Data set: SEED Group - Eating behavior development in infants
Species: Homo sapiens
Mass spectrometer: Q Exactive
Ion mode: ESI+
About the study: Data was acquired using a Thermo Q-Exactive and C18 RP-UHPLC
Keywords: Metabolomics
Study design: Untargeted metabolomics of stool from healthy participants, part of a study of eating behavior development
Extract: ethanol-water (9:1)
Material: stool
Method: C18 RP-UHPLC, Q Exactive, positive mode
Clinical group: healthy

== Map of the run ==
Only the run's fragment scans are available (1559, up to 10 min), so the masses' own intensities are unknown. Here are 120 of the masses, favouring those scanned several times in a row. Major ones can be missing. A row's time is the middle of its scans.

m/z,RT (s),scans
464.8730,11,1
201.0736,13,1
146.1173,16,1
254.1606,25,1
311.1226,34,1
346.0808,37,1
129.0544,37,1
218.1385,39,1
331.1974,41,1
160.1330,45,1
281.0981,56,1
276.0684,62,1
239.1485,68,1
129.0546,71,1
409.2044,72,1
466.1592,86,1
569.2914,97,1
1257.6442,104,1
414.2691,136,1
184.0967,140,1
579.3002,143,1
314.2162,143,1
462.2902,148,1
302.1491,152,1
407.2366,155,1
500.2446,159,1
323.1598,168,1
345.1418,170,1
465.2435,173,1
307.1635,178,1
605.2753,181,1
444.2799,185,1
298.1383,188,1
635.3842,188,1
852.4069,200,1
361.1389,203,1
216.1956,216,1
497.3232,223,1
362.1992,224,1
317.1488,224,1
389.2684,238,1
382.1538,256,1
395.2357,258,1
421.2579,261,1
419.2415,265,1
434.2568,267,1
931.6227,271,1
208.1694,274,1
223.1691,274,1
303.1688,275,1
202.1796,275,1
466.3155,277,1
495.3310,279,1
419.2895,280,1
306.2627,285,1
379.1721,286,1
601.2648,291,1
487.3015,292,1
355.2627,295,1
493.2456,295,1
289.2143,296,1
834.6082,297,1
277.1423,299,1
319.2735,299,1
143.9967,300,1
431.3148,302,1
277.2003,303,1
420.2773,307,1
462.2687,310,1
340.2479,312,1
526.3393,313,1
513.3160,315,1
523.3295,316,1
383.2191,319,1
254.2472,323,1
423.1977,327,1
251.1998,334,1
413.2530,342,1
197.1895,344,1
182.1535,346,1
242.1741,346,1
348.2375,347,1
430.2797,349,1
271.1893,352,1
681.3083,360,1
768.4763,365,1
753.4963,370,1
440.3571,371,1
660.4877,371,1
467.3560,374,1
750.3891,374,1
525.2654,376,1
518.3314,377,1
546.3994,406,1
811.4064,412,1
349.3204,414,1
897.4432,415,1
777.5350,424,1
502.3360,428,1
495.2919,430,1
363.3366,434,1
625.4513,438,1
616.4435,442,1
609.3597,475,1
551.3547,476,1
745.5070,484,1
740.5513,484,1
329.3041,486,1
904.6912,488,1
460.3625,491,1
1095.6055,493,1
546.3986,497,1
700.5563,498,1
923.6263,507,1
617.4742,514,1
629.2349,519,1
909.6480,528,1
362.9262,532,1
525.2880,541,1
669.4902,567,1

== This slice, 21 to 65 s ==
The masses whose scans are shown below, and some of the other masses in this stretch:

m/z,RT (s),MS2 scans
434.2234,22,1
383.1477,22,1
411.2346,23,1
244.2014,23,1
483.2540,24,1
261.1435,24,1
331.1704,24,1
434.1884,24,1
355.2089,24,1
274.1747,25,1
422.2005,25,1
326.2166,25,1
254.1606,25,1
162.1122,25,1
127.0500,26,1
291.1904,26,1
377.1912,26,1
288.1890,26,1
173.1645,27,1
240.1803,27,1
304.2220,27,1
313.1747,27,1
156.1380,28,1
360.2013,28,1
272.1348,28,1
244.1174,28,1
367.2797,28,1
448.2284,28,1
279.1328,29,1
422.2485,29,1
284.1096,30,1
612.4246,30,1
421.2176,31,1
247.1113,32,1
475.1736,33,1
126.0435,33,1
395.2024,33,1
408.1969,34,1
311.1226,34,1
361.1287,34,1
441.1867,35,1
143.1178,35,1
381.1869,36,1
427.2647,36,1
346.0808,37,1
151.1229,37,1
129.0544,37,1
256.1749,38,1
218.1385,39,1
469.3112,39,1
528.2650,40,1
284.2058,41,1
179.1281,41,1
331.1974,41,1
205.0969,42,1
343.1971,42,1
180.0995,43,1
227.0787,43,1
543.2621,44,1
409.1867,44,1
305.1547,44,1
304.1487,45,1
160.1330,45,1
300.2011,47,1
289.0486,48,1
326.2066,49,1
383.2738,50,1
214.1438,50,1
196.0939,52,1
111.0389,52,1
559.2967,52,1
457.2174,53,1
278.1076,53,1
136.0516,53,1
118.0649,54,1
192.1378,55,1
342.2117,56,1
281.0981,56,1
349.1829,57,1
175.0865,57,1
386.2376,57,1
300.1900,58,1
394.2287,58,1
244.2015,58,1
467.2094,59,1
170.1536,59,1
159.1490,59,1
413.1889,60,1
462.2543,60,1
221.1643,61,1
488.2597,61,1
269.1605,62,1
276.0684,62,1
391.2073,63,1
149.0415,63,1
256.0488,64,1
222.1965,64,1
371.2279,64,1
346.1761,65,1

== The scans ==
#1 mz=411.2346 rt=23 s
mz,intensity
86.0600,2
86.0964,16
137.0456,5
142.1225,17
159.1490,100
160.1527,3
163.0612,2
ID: Ion C17H35N2O9+, likely [M+H]+ of C17H34N2O9; structure open. This scan alone may not settle the call.
Peak assignments: 159.1490 C8H19N2O+; 142.1225 C8H16NO+; 86.0964 C5H12N+

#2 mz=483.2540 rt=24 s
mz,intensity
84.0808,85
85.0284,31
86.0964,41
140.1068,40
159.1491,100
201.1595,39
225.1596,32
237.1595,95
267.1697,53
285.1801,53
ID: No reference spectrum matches. Formula candidates: C21H35N6O7+, score 0.13. Losses from the precursor: C12H20O10 to 159.1491. Small ions: 159.1491 C8H19N2O+, 140.1068 C8H14NO+, 86.0964 C5H12N+, 85.0284 C4H5O2+, 84.0808 C5H10N+. Commonly read as 86.0964 (leucine or isoleucine immonium), 84.0808 (lysine or pipecolate immonium), though other structures fit.

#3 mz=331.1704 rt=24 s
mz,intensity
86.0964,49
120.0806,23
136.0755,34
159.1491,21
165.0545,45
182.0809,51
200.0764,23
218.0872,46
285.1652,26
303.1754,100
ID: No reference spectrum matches. No formula scored well. Losses from the precursor: CO to 303.1754, CH2O2 to 285.1652. Small ions: 159.1491 C8H19N2O+, 120.0806 C8H10N+, 86.0964 C5H12N+. Commonly read as 120.0806 (phenylalanine immonium), 86.0964 (leucine or isoleucine immonium), though other structures fit.

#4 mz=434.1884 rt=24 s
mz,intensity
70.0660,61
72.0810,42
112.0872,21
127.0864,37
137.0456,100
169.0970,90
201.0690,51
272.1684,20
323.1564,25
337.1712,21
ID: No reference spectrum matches. No formula scored well. Small ions: 137.0456 C5H5N4O+, 72.0810 C4H10N+.

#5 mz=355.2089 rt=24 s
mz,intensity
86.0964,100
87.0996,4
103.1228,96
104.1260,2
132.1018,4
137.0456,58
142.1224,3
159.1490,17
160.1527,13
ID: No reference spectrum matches. No formula scored well. Small ions: 159.1490 C8H19N2O+, 137.0456 C5H5N4O+, 103.1228 C5H15N2+, 86.0964 C5H12N+. Commonly read as 86.0964 (leucine or isoleucine immonium), though other structures fit.

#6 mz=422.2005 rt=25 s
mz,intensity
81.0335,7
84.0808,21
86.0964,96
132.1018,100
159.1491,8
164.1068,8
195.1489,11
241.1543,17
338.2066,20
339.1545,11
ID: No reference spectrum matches. No formula scored well. Small ions: 159.1491 C8H19N2O+, 132.1018 C6H14NO2+, 86.0964 C5H12N+, 84.0808 C5H10N+, 81.0335 C5H5O+. Commonly read as 86.0964 (leucine or isoleucine immonium), 84.0808 (lysine or pipecolate immonium), though other structures fit.

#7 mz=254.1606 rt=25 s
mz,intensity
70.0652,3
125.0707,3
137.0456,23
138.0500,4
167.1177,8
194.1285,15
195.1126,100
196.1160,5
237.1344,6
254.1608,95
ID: Tentatively Verpacamide A, NC(N)=NCCCC1NC(=O)C2CCCN2C1=O or a related isomer (C11H19N5O2, [M+H]+). Class: Carboxylic acids and derivatives.
Peak assignments: 254.1608 C11H20N5O2+ (precursor); 237.1344 C11H17N4O2+ (loss of NH3); 195.1126 C10H15N2O2+ (loss of CH5N3); 194.1285 C10H16N3O+ (loss of CH4N2O); 167.1177 C9H15N2O+ (loss of C2H5N3O); 137.0456 C5H5N4O+

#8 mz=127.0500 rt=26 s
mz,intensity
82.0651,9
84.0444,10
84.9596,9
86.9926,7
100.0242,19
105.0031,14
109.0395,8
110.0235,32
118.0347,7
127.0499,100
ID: [M+H]+ of C5H6N2O2, probably Thymine, Cc1cnc(O)nc1O.

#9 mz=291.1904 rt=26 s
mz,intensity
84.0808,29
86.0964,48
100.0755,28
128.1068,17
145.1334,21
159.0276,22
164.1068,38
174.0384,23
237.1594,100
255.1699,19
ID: Ion C13H27N2O5+, likely [M+H]+ of C13H26N2O5; structure open. This scan alone may not settle the call.
Peak assignments: 255.1699 C13H23N2O3+ (loss of 2 H2O); 237.1594 C13H21N2O2+ (loss of 3 H2O); 164.1068 C10H14NO+; 145.1334 C7H17N2O+; 128.1068 C7H14NO+; 100.0755 C5H10NO+; 86.0964 C5H12N+; 84.0808 C5H10N+

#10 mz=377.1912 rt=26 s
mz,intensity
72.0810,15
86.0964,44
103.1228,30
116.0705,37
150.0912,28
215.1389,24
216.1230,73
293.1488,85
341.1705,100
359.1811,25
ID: Ion C16H29N2O8+, likely [M+H]+ of C16H28N2O8; structure open. Class: Carboxylic acids and derivatives.
Peak assignments: 359.1811 C16H27N2O7+ (loss of H2O); 341.1705 C16H25N2O6+ (loss of 2 H2O); 293.1488 C15H21N2O4+; 216.1230 C10H18NO4+; 215.1389 C10H19N2O3+; 150.0912 C9H12NO+; 116.0705 C5H10NO2+; 103.1228 C5H15N2+; 86.0964 C5H12N+; 72.0810 C4H10N+
Structure candidates for C16H28N2O8 [M+H]+, most likely first: CC(C)C(NCC(=O)C(O)C(O)C(O)CO)C(=O)N1CCCC1C(=O)O (in silico): 9%; CC(C)C(NCC1(O)OC(CO)C(O)C1O)C(=O)N1CCCC1C(=O)O (in silico): 5%; something else: 86%

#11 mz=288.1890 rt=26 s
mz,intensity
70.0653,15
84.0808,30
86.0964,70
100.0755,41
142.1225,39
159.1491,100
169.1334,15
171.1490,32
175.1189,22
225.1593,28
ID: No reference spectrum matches. No formula scored well. Small ions: 159.1491 C8H19N2O+, 86.0964 C5H12N+, 84.0808 C5H10N+, 70.0653 C4H8N+. Commonly read as 86.0964 (leucine or isoleucine immonium), 84.0808 (lysine or pipecolate immonium), 70.0653 (proline immonium), though other structures fit.

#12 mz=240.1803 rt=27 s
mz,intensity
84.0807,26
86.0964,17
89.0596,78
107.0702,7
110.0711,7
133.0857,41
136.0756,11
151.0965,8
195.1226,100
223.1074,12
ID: Tentative composition C10H26NO5+. Class: Organooxygen compounds.
Peak assignments: 195.1226 C8H19O5+ (loss of C2H7N); 151.0965 C6H15O4+ (loss of C4H11NO); 107.0702 C4H11O3+; 89.0596 C4H9O2+

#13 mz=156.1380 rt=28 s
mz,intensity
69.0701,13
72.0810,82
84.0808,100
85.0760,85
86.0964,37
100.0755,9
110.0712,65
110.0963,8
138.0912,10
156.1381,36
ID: Ion C9H18NO+, likely [M+H]+ of C9H17NO; structure open.
Peak assignments: 156.1381 C9H18NO+ (precursor); 110.0963 C7H12N+ (loss of C2H6O); 100.0755 C5H10NO+ (loss of C4H8); 86.0964 C5H12N+ (loss of C4H6O); 84.0808 C5H10N+ (loss of C4H8O); 72.0810 C4H10N+ (loss of C5H8O); 69.0701 C5H9+ (loss of C4H9NO)

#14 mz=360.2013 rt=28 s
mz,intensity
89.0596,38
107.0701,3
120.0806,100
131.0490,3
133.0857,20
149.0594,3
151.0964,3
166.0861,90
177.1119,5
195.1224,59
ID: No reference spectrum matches. Formula candidates: C17H30NO7+, score 0.87. Assuming C17H30NO7+: fragment formulas: 195.1224 C8H19O5+, 177.1119 C8H17O4+, 166.0861 C9H12NO2+, 89.0596 C4H9O2+.

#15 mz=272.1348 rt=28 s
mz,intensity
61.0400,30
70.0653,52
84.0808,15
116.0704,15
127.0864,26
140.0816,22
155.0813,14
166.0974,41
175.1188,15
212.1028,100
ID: Ion C10H18N5O4+, likely [M+H]+ of C10H17N5O4; structure open.
Peak assignments: 212.1028 C9H14N3O3+ (loss of CH4N2O); 175.1188 C6H15N4O2+ (loss of C4H3NO2); 166.0974 C8H12N3O+; 155.0813 C7H11N2O2+; 140.0816 C6H10N3O+; 127.0864 C6H11N2O+; 116.0704 C5H10NO2+; 84.0808 C5H10N+; 70.0653 C4H8N+

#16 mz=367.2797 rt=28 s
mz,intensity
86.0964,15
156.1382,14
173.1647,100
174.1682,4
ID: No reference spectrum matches. Formula candidates: C17H39N2O6+, score 0.28. Small ions: 156.1382 C9H18NO+, 86.0964 C5H12N+. Commonly read as 86.0964 (leucine or isoleucine immonium), though other structures fit.

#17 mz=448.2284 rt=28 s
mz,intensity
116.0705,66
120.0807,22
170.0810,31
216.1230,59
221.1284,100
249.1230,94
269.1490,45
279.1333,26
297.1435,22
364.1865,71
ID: Ion C19H34N3O9+, likely [M+H]+ of C19H33N3O9; structure open.
Peak assignments: 364.1865 C18H26N3O5+; 297.1435 C14H21N2O5+; 269.1490 C13H21N2O4+; 221.1284 C12H17N2O2+; 216.1230 C10H18NO4+; 170.0810 C8H12NO3+; 120.0807 C8H10N+; 116.0705 C5H10NO2+
Structure candidates for C19H33N3O9 [M+H]+, most likely first: CC(NC(=O)C(NCC(=O)C(O)C(O)C(O)CO)C(C)C)C(=O)N1CCCC1C(=O)O (in silico): 18%; something else: 82%

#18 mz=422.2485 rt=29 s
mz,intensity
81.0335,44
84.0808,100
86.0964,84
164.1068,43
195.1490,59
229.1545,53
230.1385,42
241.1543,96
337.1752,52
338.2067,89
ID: Ion C18H36N3O8+, likely [M+H]+ of C18H35N3O8; structure open. Class: Carboxylic acids and derivatives.
Peak assignments: 338.2067 C17H28N3O4+; 337.1752 C17H25N2O5+; 241.1543 C12H21N2O3+; 230.1385 C11H20NO4+; 229.1545 C11H21N2O3+; 195.1490 C11H19N2O+; 164.1068 C10H14NO+; 86.0964 C5H12N+; 84.0808 C5H10N+; 81.0335 C5H5O+

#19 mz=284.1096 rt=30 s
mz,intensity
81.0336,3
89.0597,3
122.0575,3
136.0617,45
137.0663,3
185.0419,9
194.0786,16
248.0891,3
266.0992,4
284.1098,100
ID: Tentative composition C11H19NNaO6+. This ion alone may not settle the call.

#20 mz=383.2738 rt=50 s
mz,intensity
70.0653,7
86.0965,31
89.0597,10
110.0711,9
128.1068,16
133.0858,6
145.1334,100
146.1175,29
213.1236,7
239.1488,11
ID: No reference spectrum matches. No formula scored well. Small ions: 146.1175 C7H16NO2+, 145.1334 C7H17N2O+, 110.0711 C5H8N3+, 89.0597 C4H9O2+, 86.0965 C5H12N+, 70.0653 C4H8N+. Commonly read as 86.0965 (leucine or isoleucine immonium), though other structures fit.

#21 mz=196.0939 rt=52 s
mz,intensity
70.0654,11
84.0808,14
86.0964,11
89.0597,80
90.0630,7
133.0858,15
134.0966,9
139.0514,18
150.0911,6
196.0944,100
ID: Ion C8H15NNaO3+, likely [M+Na]+ of C8H15NO3; structure open. This ion alone may not settle the call.
Peak assignments: 196.0944 C8H15NNaO3+ (precursor); 89.0597 C4H9O2+; 86.0964 C5H12N+; 84.0808 C5H10N+; 70.0654 C4H8N+

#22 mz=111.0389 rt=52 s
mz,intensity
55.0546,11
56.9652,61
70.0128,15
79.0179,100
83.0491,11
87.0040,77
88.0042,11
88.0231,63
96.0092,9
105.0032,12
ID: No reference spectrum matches. No formula scored well.

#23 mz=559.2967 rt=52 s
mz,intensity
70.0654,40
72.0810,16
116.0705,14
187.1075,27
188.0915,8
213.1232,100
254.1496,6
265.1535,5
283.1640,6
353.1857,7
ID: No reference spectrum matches. No formula scored well. Small ions: 116.0705 C5H10NO2+, 72.0810 C4H10N+, 70.0654 C4H8N+. Commonly read as 70.0654 (proline immonium), though other structures fit.

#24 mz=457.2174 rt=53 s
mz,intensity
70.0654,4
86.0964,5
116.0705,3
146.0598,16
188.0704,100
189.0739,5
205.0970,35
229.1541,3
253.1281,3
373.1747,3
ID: Tentative composition C21H33N2O9+. This scan alone may not settle the call.
Peak assignments: 205.0970 C11H13N2O2+; 188.0704 C11H10NO2+; 146.0598 C9H8NO+; 86.0964 C5H12N+

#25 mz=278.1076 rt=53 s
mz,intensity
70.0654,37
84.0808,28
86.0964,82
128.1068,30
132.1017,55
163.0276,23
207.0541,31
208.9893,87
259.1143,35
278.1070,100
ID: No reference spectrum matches. No formula scored well. Small ions: 86.0964 C5H12N+, 84.0808 C5H10N+, 70.0654 C4H8N+. Commonly read as 86.0964 (leucine or isoleucine immonium), 84.0808 (lysine or pipecolate immonium), 70.0654 (proline immonium), though other structures fit.

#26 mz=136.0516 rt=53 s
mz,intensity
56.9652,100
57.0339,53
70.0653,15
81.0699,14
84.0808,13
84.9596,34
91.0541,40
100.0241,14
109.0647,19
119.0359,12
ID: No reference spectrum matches. No formula scored well. Small ions: 91.0541 C7H7+, 84.0808 C5H10N+, 70.0653 C4H8N+, 57.0339 C3H5O+. Commonly read as 91.0541 (benzyl or tropylium), though other structures fit.

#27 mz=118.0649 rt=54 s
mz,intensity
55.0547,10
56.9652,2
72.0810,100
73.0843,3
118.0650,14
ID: Ion formula C8H8N+; adduct and structure open. May be an in-source fragment. Some main peaks are unassigned, so the spectrum may be mixed.

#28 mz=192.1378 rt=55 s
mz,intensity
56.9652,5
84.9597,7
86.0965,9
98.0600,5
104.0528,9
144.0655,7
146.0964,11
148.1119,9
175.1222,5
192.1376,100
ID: Ion C12H18NO+, likely [M+H]+ of C12H17NO; structure open.

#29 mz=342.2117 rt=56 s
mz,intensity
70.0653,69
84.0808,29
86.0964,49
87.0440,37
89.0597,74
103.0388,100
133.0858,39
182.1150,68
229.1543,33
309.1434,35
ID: Tentative composition C14H32NO8+.
Peak assignments: 103.0388 C4H7O3+; 89.0597 C4H9O2+; 87.0440 C4H7O2+

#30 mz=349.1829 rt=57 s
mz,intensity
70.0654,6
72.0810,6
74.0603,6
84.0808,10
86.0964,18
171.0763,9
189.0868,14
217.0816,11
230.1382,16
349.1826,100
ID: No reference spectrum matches. Formula candidates: C12H25N6O6+, score 0.09. Small ions: 171.0763 C7H11N2O3+, 86.0964 C5H12N+, 84.0808 C5H10N+, 74.0603 C3H8NO+, 72.0810 C4H10N+, 70.0654 C4H8N+. Commonly read as 86.0964 (leucine or isoleucine immonium), 84.0808 (lysine or pipecolate immonium), 70.0654 (proline immonium), though other structures fit.

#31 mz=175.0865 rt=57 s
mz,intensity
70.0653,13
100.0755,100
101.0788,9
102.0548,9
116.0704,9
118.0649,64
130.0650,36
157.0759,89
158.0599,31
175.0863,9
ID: Ion formula C10H11N2O+; adduct and structure open.
Peak assignments: 175.0863 C10H11N2O+ (precursor); 158.0599 C10H8NO+ (loss of NH3); 157.0759 C10H9N2+ (loss of H2O); 130.0650 C9H8N+ (loss of CH3NO); 118.0649 C8H8N+ (loss of C2H3NO); 70.0653 C4H8N+

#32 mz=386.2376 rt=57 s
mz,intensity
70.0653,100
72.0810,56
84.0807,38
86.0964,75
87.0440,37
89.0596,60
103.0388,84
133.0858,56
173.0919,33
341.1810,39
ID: Ion formula C16H36NO9+; adduct and structure open. This scan alone may not settle the call.
Peak assignments: 341.1810 C14H29O9+ (loss of C2H7N); 103.0388 C4H7O3+; 89.0596 C4H9O2+; 87.0440 C4H7O2+

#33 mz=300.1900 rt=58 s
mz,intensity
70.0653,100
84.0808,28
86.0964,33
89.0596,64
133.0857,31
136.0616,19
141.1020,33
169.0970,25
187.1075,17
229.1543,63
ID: Tentatively Ala-Pro-Ile, CCC(C)C(NC(=O)C1CCCN1C(=O)C(C)N)C(=O)O or a related isomer (C14H25N3O4, [M+H]+).
Peak assignments: 229.1543 C11H21N2O3+ (loss of C3H5NO); 187.1075 C8H15N2O3+; 169.0970 C8H13N2O2+; 141.1020 C7H13N2O+; 86.0964 C5H12N+; 84.0808 C5H10N+; 70.0653 C4H8N+
Structure candidates for C14H25N3O4 [M+H]+, most likely first: Ala-Pro-Ile, CCC(C)C(NC(=O)C1CCCN1C(=O)C(C)N)C(=O)O: 12%; Ala-Pro-Leu, CC(C)CC(NC(=O)C1CCCN1C(=O)C(C)N)C(=O)O: 4%; something else: 84%

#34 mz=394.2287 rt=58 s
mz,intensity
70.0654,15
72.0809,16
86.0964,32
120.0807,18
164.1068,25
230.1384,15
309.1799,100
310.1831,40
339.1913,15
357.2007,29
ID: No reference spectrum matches. No formula scored well. Small ions: 120.0807 C8H10N+, 86.0964 C5H12N+, 72.0809 C4H10N+, 70.0654 C4H8N+. Commonly read as 120.0807 (phenylalanine immonium), 86.0964 (leucine or isoleucine immonium), 70.0654 (proline immonium), though other structures fit.

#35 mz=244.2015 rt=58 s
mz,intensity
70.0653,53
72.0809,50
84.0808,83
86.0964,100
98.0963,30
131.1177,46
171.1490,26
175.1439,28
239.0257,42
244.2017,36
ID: Ion C12H26N3O2+, likely [M+H]+ of C12H25N3O2; structure open. This scan alone may not settle the call.
Peak assignments: 244.2017 C12H26N3O2+ (precursor); 175.1439 C8H19N2O2+ (loss of C4H7N); 171.1490 C9H19N2O+ (loss of C3H7NO); 131.1177 C6H15N2O+; 98.0963 C6H12N+; 86.0964 C5H12N+; 84.0808 C5H10N+; 72.0809 C4H10N+; 70.0653 C4H8N+

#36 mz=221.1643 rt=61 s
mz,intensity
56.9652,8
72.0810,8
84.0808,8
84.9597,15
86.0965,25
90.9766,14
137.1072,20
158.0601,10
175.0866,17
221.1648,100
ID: Ion C13H21N2O+, likely [M+H]+ of C13H20N2O; structure open.

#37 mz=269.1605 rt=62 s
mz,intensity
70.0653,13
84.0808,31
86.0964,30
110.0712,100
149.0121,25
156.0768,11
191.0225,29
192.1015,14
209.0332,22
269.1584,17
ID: Tentatively Histidinyl-Isoleucine, CCC(C)C(NC(=O)C(N)Cc1c[nH]cn1)C(=O)O or a related isomer (C12H20N4O3, [M+H]+). Class: Carboxylic acids and derivatives.
Peak assignments: 269.1584 C12H21N4O3+ (precursor); 192.1015 C11H14NO2+ (loss of CH7N3O); 156.0768 C6H10N3O2+; 110.0712 C5H8N3+; 86.0964 C5H12N+; 84.0808 C5H10N+; 70.0653 C4H8N+
Structure candidates for C12H20N4O3 [M+H]+, most likely first: Histidinyl-Isoleucine, CCC(C)C(NC(=O)C(N)Cc1c[nH]cn1)C(=O)O: 16%; Histidinyl-Leucine, CC(C)CC(NC(=O)C(N)Cc1c[nH]cn1)C(=O)O: 7%; something else: 77%

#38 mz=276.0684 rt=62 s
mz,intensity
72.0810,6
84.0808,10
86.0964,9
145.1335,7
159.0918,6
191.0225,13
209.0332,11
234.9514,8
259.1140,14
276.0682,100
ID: Tentative composition C14H14NO3S+. This spectrum alone may not be enough to confirm it.

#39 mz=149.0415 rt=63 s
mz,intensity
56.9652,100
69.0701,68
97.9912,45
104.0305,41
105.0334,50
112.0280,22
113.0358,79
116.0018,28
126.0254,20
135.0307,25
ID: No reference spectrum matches. No formula scored well.

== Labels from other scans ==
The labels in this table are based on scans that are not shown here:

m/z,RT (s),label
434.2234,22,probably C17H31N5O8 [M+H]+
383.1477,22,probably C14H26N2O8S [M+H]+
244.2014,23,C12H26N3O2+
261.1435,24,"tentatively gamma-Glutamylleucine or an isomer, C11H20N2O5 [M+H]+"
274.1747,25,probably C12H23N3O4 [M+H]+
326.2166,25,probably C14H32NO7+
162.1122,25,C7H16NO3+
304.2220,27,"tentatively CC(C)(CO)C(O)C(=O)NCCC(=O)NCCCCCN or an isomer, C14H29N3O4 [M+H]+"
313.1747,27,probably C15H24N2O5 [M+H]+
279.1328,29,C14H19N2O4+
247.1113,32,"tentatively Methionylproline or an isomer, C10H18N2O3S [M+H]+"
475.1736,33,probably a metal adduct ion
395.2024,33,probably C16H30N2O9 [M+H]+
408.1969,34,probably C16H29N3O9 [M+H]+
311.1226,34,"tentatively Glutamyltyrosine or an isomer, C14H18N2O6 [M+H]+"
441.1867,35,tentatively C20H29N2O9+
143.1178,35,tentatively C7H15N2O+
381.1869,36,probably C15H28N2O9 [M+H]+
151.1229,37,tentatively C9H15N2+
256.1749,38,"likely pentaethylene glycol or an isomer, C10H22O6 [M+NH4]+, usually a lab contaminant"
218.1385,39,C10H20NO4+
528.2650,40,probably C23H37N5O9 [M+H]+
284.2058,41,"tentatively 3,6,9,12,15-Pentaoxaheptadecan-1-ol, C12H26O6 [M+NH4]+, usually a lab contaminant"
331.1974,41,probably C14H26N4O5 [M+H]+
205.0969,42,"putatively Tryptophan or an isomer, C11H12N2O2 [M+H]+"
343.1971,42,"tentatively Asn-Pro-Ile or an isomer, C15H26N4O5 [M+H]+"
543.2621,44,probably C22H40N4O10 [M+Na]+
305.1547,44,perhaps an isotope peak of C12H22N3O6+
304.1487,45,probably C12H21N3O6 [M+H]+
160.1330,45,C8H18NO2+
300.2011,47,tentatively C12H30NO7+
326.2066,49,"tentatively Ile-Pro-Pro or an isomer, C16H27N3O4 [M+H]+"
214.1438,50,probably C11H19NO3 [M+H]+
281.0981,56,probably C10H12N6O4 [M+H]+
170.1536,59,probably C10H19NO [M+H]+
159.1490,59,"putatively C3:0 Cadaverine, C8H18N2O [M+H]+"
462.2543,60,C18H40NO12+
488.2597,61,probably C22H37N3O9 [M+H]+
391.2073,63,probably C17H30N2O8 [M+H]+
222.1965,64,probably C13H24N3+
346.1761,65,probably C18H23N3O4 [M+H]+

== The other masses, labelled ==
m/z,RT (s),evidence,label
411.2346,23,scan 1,probably C17H34N2O9 [M+H]+
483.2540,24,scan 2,unknown
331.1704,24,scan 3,unknown
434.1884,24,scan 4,unknown
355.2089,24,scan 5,unknown
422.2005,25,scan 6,unknown
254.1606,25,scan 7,"tentatively Verpacamide A or an isomer, C11H19N5O2 [M+H]+"
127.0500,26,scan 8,"likely Thymine, C5H6N2O2 [M+H]+"
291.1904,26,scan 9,probably C13H26N2O5 [M+H]+
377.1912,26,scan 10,probably C16H28N2O8 [M+H]+
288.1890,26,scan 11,unknown
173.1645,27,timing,probably [M+NH4]+ of the molecule that gives 156.1380 (C9H17NO)
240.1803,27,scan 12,tentatively C10H26NO5+
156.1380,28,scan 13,probably C9H17NO [M+H]+
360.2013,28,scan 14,unknown
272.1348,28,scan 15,probably C10H17N5O4 [M+H]+
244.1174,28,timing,probably [M+H-NH3]+ of the molecule that gives 261.1435 (tentatively gamma-Glutamylleucine or an isomer)
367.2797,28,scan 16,unknown
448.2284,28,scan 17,probably C19H33N3O9 [M+H]+
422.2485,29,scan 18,probably C18H35N3O8 [M+H]+
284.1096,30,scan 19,tentatively C11H19NNaO6+
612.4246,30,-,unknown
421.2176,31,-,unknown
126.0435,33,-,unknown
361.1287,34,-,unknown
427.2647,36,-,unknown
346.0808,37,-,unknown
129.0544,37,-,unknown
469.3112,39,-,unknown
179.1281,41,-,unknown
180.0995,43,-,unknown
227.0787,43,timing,probably [M+Na]+ of the molecule that gives 205.0969 (putatively Tryptophan or an isomer)
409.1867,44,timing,probably [2M+H]+ of the molecule that gives 205.0969 (putatively Tryptophan or an isomer)
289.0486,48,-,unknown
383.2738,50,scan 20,unknown
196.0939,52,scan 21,probably C8H15NO3 [M+Na]+
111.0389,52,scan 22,unknown
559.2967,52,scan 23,unknown
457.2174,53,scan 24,tentatively C21H33N2O9+
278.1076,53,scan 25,unknown
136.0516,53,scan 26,unknown
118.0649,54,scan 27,probably C8H8N+ (the spectrum may be mixed)
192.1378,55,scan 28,probably C12H17NO [M+H]+
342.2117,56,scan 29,tentatively C14H32NO8+
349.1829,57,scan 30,unknown
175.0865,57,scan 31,C10H11N2O+
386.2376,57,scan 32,probably C16H36NO9+
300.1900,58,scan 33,"tentatively Ala-Pro-Ile or an isomer, C14H25N3O4 [M+H]+"
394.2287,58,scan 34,unknown
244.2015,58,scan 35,probably C12H25N3O2 [M+H]+
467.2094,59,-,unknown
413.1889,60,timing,probably [M+Na]+ of the molecule that gives 391.2073 (C17H30N2O8)
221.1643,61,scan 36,probably C13H20N2O [M+H]+
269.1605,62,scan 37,"tentatively Histidinyl-Isoleucine or an isomer, C12H20N4O3 [M+H]+"
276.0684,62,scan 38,tentatively C14H14NO3S+
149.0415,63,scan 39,unknown
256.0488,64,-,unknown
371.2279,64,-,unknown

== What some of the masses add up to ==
- At 24 s, 2 masses probably come from one molecule, tentatively gamma-Glutamylleucine or an isomer (C11H20N2O5): 261.1435 [M+H]+ and 244.1174 [M+H-NH3]+.
- At 28 s, 2 masses probably come from one molecule, C9H17NO: 156.1380 [M+H]+ and 173.1645 [M+NH4]+.
- At 42 s, 3 masses probably come from one molecule, putatively Tryptophan or an isomer (C11H12N2O2): 205.0969 [M+H]+, 227.0787 [M+Na]+ and 409.1867 [2M+H]+.
- At 63 s, 2 masses probably come from one molecule, C17H30N2O8: 391.2073 [M+H]+ and 413.1889 [M+Na]+.